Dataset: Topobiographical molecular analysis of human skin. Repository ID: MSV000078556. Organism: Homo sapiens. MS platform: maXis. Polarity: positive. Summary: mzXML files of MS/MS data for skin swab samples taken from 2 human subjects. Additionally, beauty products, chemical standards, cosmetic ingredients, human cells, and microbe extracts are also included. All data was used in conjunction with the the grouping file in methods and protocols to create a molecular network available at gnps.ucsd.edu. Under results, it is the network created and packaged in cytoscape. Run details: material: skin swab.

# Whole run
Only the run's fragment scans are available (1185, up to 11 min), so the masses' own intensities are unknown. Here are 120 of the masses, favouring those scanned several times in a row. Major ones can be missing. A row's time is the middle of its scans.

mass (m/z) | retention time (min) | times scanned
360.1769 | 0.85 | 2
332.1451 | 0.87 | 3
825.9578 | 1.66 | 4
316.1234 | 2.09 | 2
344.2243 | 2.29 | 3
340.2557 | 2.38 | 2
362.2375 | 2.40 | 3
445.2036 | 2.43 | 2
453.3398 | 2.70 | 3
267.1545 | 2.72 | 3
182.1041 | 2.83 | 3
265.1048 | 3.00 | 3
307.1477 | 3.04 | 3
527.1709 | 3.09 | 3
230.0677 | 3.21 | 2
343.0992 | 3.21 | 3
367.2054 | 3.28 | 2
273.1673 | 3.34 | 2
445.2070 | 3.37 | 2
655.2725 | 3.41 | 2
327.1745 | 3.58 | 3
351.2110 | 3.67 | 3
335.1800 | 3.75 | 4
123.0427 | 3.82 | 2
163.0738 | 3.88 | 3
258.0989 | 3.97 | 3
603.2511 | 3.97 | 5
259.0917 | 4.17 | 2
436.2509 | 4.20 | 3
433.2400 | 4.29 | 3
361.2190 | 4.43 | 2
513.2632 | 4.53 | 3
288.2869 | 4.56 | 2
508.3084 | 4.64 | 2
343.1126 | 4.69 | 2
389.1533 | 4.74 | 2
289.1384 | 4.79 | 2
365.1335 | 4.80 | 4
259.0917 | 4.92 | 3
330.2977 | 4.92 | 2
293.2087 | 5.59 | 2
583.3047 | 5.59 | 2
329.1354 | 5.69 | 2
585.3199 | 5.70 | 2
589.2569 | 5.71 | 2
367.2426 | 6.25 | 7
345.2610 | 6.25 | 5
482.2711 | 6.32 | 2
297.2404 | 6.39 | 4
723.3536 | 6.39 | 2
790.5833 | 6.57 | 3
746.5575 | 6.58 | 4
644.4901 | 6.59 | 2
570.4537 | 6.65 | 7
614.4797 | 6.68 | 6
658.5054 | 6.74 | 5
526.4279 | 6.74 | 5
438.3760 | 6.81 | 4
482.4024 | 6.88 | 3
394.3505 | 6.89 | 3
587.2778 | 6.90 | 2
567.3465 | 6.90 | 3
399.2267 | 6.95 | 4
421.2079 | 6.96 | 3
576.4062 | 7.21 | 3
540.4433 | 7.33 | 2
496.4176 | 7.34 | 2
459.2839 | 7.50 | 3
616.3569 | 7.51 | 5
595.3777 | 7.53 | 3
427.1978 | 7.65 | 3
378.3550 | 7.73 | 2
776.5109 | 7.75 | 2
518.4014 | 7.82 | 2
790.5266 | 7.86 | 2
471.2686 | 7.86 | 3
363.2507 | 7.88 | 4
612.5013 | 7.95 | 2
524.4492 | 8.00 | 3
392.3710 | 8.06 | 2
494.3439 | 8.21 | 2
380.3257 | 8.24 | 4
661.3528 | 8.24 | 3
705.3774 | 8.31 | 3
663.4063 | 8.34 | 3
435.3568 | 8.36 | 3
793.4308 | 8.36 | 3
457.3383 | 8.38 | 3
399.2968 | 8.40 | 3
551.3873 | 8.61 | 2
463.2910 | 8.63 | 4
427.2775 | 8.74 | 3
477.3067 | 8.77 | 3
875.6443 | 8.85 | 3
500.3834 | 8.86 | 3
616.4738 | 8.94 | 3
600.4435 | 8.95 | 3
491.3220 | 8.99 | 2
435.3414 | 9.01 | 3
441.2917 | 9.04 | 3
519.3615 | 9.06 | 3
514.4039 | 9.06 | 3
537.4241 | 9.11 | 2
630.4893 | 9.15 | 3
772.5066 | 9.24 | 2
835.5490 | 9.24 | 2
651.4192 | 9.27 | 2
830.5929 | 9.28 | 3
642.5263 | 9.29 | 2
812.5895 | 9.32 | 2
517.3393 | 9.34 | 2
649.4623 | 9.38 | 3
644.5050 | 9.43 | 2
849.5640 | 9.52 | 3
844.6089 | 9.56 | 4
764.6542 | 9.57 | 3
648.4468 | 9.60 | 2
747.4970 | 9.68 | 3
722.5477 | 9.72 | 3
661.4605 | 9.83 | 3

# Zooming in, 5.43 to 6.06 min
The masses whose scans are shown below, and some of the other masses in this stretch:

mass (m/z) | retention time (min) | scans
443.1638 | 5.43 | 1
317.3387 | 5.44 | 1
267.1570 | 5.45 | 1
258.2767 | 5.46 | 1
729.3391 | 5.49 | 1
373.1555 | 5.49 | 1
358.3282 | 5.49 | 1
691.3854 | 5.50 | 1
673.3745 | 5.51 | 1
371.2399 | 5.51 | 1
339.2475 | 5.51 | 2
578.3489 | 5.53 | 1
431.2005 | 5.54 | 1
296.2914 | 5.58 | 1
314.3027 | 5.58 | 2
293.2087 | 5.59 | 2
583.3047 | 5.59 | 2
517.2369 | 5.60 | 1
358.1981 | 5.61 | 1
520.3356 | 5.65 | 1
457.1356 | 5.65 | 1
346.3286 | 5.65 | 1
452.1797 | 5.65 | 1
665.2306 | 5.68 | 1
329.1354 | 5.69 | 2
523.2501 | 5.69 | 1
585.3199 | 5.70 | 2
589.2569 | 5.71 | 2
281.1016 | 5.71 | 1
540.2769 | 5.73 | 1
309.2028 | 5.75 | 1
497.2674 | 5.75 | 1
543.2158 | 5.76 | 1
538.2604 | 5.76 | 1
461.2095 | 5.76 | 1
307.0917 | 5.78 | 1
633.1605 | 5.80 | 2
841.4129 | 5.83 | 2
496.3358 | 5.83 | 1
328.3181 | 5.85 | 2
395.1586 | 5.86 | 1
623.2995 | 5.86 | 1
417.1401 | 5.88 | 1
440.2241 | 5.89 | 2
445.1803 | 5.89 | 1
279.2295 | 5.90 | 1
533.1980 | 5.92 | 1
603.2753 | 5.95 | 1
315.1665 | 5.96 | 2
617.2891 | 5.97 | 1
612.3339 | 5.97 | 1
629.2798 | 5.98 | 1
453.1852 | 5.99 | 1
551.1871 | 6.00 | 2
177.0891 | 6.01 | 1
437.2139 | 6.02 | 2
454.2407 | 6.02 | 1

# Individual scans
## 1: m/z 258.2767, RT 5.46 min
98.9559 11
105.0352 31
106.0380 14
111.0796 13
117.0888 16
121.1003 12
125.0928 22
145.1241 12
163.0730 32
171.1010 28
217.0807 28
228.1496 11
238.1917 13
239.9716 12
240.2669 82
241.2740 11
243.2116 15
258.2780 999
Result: Tentative composition C16H36NO+. A better scan would help confirm this.

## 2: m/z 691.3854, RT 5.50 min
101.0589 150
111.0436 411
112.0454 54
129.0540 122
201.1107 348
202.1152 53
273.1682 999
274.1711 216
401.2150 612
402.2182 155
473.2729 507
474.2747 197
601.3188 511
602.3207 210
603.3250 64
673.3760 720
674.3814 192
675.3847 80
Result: Ion C34H59O14+, likely [M+H]+ of C34H58O14; structure open. (p = 0.75).
Peak assignments: 101.0589 C5H9O2+; 111.0436 C6H7O2+; 129.0540 C6H9O3+; 201.1107 C10H17O4+; 273.1682 C14H25O5+; 401.2150 C20H33O8+; 473.2729 C24H41O9+; 601.3188 C30H49O12+ (C4H10O2 lost); 673.3760 C34H57O13+ (H2O lost)

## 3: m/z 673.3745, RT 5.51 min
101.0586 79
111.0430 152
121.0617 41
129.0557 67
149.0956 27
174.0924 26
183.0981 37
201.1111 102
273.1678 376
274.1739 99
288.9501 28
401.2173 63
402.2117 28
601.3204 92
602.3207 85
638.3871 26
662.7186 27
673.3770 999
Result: Elutes with scan 2, and the two masses fit one molecule, C34H58O14, as [M+H]+ there and [M+H-H2O]+ here. The ion is then C34H57O13+.
Peak assignments: 101.0586 C5H9O2+; 111.0430 C6H7O2+; 129.0557 C6H9O3+; 149.0956 C10H13O+; 201.1111 C10H17O4+; 273.1678 C14H25O5+; 401.2173 C20H33O8+; 601.3204 C30H49O12+ (C4H8O lost); 673.3770 C34H57O13+ precursor

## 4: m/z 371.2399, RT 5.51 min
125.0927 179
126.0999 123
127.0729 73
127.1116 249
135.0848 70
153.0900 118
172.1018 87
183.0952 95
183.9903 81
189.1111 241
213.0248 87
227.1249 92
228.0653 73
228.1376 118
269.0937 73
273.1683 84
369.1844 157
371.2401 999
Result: Tentative composition C20H35O6+. A better scan would help confirm this.

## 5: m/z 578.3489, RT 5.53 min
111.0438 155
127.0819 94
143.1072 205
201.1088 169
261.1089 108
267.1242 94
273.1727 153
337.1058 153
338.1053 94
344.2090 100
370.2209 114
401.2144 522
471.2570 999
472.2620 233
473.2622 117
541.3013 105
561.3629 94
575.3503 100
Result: Tentative composition C28H52NO11+. A better scan would help confirm this.

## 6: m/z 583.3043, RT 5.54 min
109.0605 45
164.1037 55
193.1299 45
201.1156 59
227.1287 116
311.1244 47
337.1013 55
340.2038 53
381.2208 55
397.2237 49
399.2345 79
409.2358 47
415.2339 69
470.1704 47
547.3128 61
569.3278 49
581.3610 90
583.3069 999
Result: Tentative composition C28H48NaO11+. Another ion of the same compound would help confirm this. (p = 0.62).
Peak assignments: 109.0605 C5H10NaO+; 227.1287 C12H19O4+; 397.2237 C21H33O7+; 409.2358 C26H33O4+; 415.2339 C21H35O8+; 547.3128 C27H47O11+ (CHNa lost); 583.3069 C28H48NaO11+ precursor

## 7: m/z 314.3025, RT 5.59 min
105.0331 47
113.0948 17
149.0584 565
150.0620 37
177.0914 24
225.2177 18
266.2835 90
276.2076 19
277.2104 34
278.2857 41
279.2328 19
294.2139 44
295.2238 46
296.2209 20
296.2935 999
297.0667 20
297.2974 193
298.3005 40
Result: Ion C19H40NO2+, likely [M+H]+ of C19H39NO2; structure open. (p = 0.97).
Peak assignments: 266.2835 C18H36N+ (CH4O2 lost); 278.2857 C19H36N+ (2 H2O lost); 296.2935 C19H38NO+ (H2O lost)
Ranked candidates for C19H39NO2 [M+H]+: 2-(methylamino)octadec-4-ene-1,3-diol, CCCCCCCCCCCCCC=CC(O)C(CO)NC: 0.25; none of these: 0.75

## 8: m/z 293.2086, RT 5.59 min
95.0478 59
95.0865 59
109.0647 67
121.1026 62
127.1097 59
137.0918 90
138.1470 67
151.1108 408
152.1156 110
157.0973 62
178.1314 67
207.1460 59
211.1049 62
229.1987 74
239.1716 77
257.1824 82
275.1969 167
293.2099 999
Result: Tentative composition C18H29O3+. A better scan would help confirm this.

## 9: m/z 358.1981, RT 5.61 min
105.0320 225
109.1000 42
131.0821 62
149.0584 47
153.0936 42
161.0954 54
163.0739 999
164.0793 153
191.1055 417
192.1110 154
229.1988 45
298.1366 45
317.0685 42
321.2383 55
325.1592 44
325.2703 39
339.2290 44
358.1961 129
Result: Tentative composition C21H28NO4+. (p = 0.55).
Peak assignments: 105.0320 C7H5O+; 109.1000 C8H13+; 149.0584 C9H9O2+; 161.0954 C11H13O+; 163.0739 C10H11O2+; 191.1055 C12H15O2+; 358.1961 C21H28NO4+ precursor

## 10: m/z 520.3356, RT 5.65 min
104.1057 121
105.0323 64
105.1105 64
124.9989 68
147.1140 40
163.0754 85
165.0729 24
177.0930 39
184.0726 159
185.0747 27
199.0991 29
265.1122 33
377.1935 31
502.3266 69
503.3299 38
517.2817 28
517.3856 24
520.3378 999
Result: Tentatively the lipid LPC 18:2 (C26H50NO7P, [M+H]+). (p = 0.58).
Peak assignments: 104.1057 C5H14NO+; 105.0323 C7H5O+; 124.9989 C2H6O4P+; 163.0754 C10H11O2+; 502.3266 C26H49NO6P+ (H2O lost); 520.3378 C26H51NO7P+ precursor

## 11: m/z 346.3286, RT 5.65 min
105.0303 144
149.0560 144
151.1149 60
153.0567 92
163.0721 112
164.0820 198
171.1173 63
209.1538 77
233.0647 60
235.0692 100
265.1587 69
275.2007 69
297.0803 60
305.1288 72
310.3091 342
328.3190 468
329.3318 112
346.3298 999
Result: Tentative composition C20H44NO3+. A better scan would help confirm this.

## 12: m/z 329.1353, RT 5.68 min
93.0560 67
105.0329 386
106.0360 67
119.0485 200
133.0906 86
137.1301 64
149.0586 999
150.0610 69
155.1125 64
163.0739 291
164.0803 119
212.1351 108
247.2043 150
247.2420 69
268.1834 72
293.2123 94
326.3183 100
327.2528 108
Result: Tentative composition C19H21O5+. (p = 0.61).
Peak assignments: 105.0329 C7H5O+; 119.0485 C8H7O+; 149.0586 C9H9O2+; 163.0739 C10H11O2+

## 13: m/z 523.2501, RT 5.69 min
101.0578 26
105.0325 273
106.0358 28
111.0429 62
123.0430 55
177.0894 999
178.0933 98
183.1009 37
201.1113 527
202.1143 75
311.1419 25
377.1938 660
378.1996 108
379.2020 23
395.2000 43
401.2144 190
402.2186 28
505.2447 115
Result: Tentative composition C27H39O10+. (p = 0.84).
Peak assignments: 105.0325 C7H5O+; 111.0429 C6H7O2+; 123.0430 C7H7O2+; 177.0894 C11H13O2+; 201.1113 C10H17O4+; 377.1938 C21H29O6+; 395.2000 C21H31O7+; 401.2144 C20H33O8+; 505.2447 C27H37O9+ (H2O lost)

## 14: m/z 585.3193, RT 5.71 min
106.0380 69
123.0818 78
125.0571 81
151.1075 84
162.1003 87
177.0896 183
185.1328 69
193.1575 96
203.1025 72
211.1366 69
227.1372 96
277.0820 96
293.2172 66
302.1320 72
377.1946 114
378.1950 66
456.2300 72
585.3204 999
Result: Tentative composition C28H50NaO11+. Another ion of the same compound would help confirm this. (p = 0.63).
Peak assignments: 151.1075 C8H16NaO+; 185.1328 C14H17+; 203.1025 C11H16NaO2+; 227.1372 C14H20NaO+; 377.1946 C19H30NaO6+; 585.3204 C28H50NaO11+ precursor

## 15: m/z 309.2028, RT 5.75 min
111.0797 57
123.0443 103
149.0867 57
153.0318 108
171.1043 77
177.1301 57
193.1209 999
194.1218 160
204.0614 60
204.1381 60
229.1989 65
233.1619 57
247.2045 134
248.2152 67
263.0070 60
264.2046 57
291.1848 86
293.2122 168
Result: Tentative composition C18H29O4+. A better scan would help confirm this. (p = 0.70).
Peak assignments: 111.0797 C7H11O+; 123.0443 C7H7O2+; 193.1209 C12H17O2+; 247.2045 C17H27O+ (CH2O3 lost)

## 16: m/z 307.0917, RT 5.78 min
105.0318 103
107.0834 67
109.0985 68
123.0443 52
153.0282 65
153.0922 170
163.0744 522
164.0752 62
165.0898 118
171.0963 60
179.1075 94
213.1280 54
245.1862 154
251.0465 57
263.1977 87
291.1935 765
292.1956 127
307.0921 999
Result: Tentative composition C17H16NaO4+.

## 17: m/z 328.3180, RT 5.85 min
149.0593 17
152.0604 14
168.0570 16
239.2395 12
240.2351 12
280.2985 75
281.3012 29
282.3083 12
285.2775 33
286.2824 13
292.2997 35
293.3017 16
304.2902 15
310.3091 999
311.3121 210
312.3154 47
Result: Tentative composition C20H42NO2+. A better scan would help confirm this. (p = 0.70).
Peak assignments: 280.2985 C19H38N+ (CH4O2 lost); 310.3091 C20H40NO+ (H2O lost)

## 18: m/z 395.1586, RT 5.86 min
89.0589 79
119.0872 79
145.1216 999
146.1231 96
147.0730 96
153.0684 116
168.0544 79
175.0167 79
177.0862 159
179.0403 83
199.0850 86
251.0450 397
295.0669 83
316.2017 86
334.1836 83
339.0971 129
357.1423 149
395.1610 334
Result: Ion C20H28O6P+, likely [M+H]+ of C20H27O6P; structure open. A better scan would help confirm this. (p = 0.77).
Peak assignments: 89.0589 C4H9O2+; 145.1216 C8H17O2+; 251.0450 C12H12O4P+; 339.0971 C16H20O6P+ (C4H8 lost); 357.1423 C17H26O6P+ (C3H2 lost); 395.1610 C20H28O6P+ precursor
Ranked candidates for C20H27O6P [M+H]+: CCCCOCCOCCOP(=O)(Oc1ccccc1)Oc1ccccc1 (in silico): 0.13; none of these: 0.87

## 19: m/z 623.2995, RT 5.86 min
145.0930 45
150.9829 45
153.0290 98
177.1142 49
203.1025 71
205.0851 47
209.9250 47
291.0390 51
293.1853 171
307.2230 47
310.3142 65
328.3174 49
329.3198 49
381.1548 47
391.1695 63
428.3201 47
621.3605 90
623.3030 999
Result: [M+Na]+ of C30H48O12; a weak lead is (AA-BD)3 cyclic, O=C1CCCCC(=O)OCCCCOC(=O)CCCCC(=O)OCCCCOC(=O)CCCCC(=O)OCCCCO1 or something close to it. Another ion of the same compound would help confirm this. (p = 0.55).
Peak assignments: 153.0290 C9H6NaO+; 203.1025 C11H16NaO2+; 205.0851 C12H13O3+; 381.1548 C19H25O8+; 623.3030 C30H48NaO12+ precursor

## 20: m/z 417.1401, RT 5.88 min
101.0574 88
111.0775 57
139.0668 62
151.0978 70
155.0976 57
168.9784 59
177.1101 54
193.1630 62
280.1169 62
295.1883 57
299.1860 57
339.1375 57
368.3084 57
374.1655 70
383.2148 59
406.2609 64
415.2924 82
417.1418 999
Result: Appears at about the same time as scan 18, and together they fit one molecule, C20H27O6P, as [M+H]+ there and [M+Na]+ here. That would make the ion C20H27NaO6P+.

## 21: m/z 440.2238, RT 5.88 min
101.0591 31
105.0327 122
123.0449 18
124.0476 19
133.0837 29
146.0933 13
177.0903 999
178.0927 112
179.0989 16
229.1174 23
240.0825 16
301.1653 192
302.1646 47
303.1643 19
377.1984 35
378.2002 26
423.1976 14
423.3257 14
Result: Ion C22H34NO8+, likely [M+NH4]+ of C22H30O8; structure open. (p = 0.74).
Peak assignments: 105.0327 C7H5O+; 177.0903 C11H13O2+

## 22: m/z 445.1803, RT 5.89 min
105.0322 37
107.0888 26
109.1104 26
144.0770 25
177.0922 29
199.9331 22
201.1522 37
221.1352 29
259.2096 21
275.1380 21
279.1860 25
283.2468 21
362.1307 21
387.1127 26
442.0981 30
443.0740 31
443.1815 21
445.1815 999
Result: Comes out with scan 21, and together they fit one molecule, C22H30O8, as [M+NH4]+ there and [M+Na]+ here. So this ion is probably C22H30NaO8+.

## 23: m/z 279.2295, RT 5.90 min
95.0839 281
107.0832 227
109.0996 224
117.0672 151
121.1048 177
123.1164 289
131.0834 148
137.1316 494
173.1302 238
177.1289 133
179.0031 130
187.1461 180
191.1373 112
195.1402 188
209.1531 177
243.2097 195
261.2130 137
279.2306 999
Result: Tentative composition C18H31O2+.

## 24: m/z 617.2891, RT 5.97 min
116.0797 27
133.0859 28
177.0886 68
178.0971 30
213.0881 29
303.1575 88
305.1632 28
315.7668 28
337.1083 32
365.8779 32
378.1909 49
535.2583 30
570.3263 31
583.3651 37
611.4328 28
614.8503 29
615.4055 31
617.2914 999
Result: Ion C31H46NaO11+, likely [M+Na]+ of C31H46O11; structure open. Another ion of the same compound would help confirm this. (p = 0.71).
Peak assignments: 133.0859 C6H13O3+; 617.2914 C31H46NaO11+ precursor

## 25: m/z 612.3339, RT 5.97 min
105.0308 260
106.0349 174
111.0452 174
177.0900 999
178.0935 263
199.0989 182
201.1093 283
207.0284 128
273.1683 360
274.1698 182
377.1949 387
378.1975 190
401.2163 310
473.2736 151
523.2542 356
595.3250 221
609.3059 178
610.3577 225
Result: Comes out with scan 24, and together they fit one molecule, C31H46O11, as [M+Na]+ there and [M+NH4]+ here. So this ion is probably C31H50NO11+.
Peak assignments: 111.0452 C6H7O2+; 177.0900 C11H13O2+; 201.1093 C10H17O4+; 207.0284 C10H7O5+; 273.1683 C14H25O5+; 377.1949 C21H29O6+; 401.2163 C20H33O8+; 473.2736 C24H41O9+; 523.2542 C27H39O10+ (C4H11NO lost)

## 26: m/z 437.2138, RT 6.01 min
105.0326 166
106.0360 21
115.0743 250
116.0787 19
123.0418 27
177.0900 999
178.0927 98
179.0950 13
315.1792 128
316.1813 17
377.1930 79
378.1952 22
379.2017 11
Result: Tentative composition C23H33O8+. Another ion of the same compound would help confirm this. (p = 0.65).
Peak assignments: 105.0326 C7H5O+; 115.0743 C6H11O2+; 177.0900 C11H13O2+; 315.1792 C16H27O6+; 377.1930 C21H29O6+ (C2H4O2 lost)

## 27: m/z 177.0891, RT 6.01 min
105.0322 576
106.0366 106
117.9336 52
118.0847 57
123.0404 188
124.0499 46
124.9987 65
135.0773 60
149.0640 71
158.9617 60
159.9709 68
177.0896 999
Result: Tentative composition C11H13O2+. A better scan would help confirm this.

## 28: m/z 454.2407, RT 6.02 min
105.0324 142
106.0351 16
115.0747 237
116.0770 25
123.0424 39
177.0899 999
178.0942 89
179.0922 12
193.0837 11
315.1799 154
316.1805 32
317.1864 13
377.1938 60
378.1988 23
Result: Ion C23H36NO8+, likely [M+NH4]+ of C23H32O8; structure open. (p = 0.83).
Peak assignments: 105.0324 C7H5O+; 115.0747 C6H11O2+; 177.0899 C11H13O2+; 315.1799 C16H27O6+; 377.1938 C21H29O6+ (C2H7NO2 lost)

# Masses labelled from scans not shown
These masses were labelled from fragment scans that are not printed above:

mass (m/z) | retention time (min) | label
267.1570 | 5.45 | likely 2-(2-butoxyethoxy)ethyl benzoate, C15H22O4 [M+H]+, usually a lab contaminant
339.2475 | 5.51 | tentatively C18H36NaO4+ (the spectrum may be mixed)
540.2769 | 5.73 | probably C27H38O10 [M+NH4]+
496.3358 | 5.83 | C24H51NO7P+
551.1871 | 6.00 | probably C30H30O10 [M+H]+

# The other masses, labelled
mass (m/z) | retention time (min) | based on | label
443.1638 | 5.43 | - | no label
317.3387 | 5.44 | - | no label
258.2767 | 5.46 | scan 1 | tentatively C16H36NO+
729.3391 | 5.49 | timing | probably [M+K]+ of the molecule that gives 691.3854 (C34H58O14)
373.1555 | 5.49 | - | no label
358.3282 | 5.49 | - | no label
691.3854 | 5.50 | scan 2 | probably C34H58O14 [M+H]+
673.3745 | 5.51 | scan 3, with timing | probably [M+H-H2O]+ of the molecule that gives 691.3854 (C34H58O14)
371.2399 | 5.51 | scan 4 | tentatively C20H35O6+
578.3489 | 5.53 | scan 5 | tentatively C28H52NO11+
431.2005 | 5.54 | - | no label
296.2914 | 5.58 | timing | probably [M+H-H2O]+ of the molecule that gives 314.3027 (C19H39NO2)
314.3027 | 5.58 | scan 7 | probably C19H39NO2 [M+H]+
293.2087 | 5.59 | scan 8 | tentatively C18H29O3+
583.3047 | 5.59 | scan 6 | tentatively C28H48NaO11+
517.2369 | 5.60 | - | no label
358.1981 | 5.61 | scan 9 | tentatively C21H28NO4+
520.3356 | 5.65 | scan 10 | tentatively LPC 18:2, C26H50NO7P [M+H]+
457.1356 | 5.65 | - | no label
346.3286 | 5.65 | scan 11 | tentatively C20H44NO3+
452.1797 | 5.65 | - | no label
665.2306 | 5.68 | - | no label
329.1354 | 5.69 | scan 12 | tentatively C19H21O5+
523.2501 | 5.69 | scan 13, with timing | probably [M+H]+ of the molecule that gives 540.2769 (C27H38O10)
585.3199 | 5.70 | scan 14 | tentatively C28H50NaO11+
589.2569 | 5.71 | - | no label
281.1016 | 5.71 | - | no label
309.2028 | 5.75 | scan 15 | tentatively C18H29O4+
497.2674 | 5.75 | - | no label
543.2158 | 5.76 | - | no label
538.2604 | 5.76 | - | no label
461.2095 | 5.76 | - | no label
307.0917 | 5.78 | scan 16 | tentatively C17H16NaO4+
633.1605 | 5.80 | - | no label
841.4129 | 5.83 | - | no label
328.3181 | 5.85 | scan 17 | tentatively C20H42NO2+
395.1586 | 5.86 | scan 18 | probably C20H27O6P [M+H]+
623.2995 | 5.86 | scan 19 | tentatively (AA-BD)3 cyclic or an isomer, C30H48O12 [M+Na]+, usually a lab contaminant
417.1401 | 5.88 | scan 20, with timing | probably [M+Na]+ of the molecule that gives 395.1586 (C20H27O6P)
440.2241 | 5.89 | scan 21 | probably C22H30O8 [M+NH4]+
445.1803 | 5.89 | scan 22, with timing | probably [M+Na]+ of the molecule that gives 440.2241 (C22H30O8)
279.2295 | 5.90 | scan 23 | tentatively C18H31O2+
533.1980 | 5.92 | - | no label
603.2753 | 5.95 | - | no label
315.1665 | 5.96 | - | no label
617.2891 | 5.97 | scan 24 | probably C31H46O11 [M+Na]+
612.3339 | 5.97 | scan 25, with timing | probably [M+NH4]+ of the molecule that gives 617.2891 (C31H46O11)
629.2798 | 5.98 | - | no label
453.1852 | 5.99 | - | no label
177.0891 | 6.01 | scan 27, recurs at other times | tentatively C11H13O2+ (perhaps background, or a peak's tail)
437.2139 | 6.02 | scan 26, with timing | probably [M+H]+ of the molecule that gives 454.2407 (C23H32O8)
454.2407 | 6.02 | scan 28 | probably C23H32O8 [M+NH4]+

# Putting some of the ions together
- At 5.50 min, 3 masses probably come from one molecule, C34H58O14: 691.3854 [M+H]+, 729.3391 [M+K]+ and 673.3745 [M+H-H2O]+.
- At 5.58 min, 2 masses probably come from one molecule, C19H39NO2: 314.3027 [M+H]+ and 296.2914 [M+H-H2O]+.
- At 5.73 min, 2 masses probably come from one molecule, C27H38O10: 540.2769 [M+NH4]+ and 523.2501 [M+H]+.
- At 5.86 min, 2 masses probably come from one molecule, C20H27O6P: 395.1586 [M+H]+ and 417.1401 [M+Na]+.
- At 5.89 min, 2 masses probably come from one molecule, C22H30O8: 440.2241 [M+NH4]+ and 445.1803 [M+Na]+.
- At 5.97 min, 2 masses probably come from one molecule, C31H46O11: 617.2891 [M+Na]+ and 612.3339 [M+NH4]+.
- At 6.02 min, 2 masses probably come from one molecule, C23H32O8: 454.2407 [M+NH4]+ and 437.2139 [M+H]+.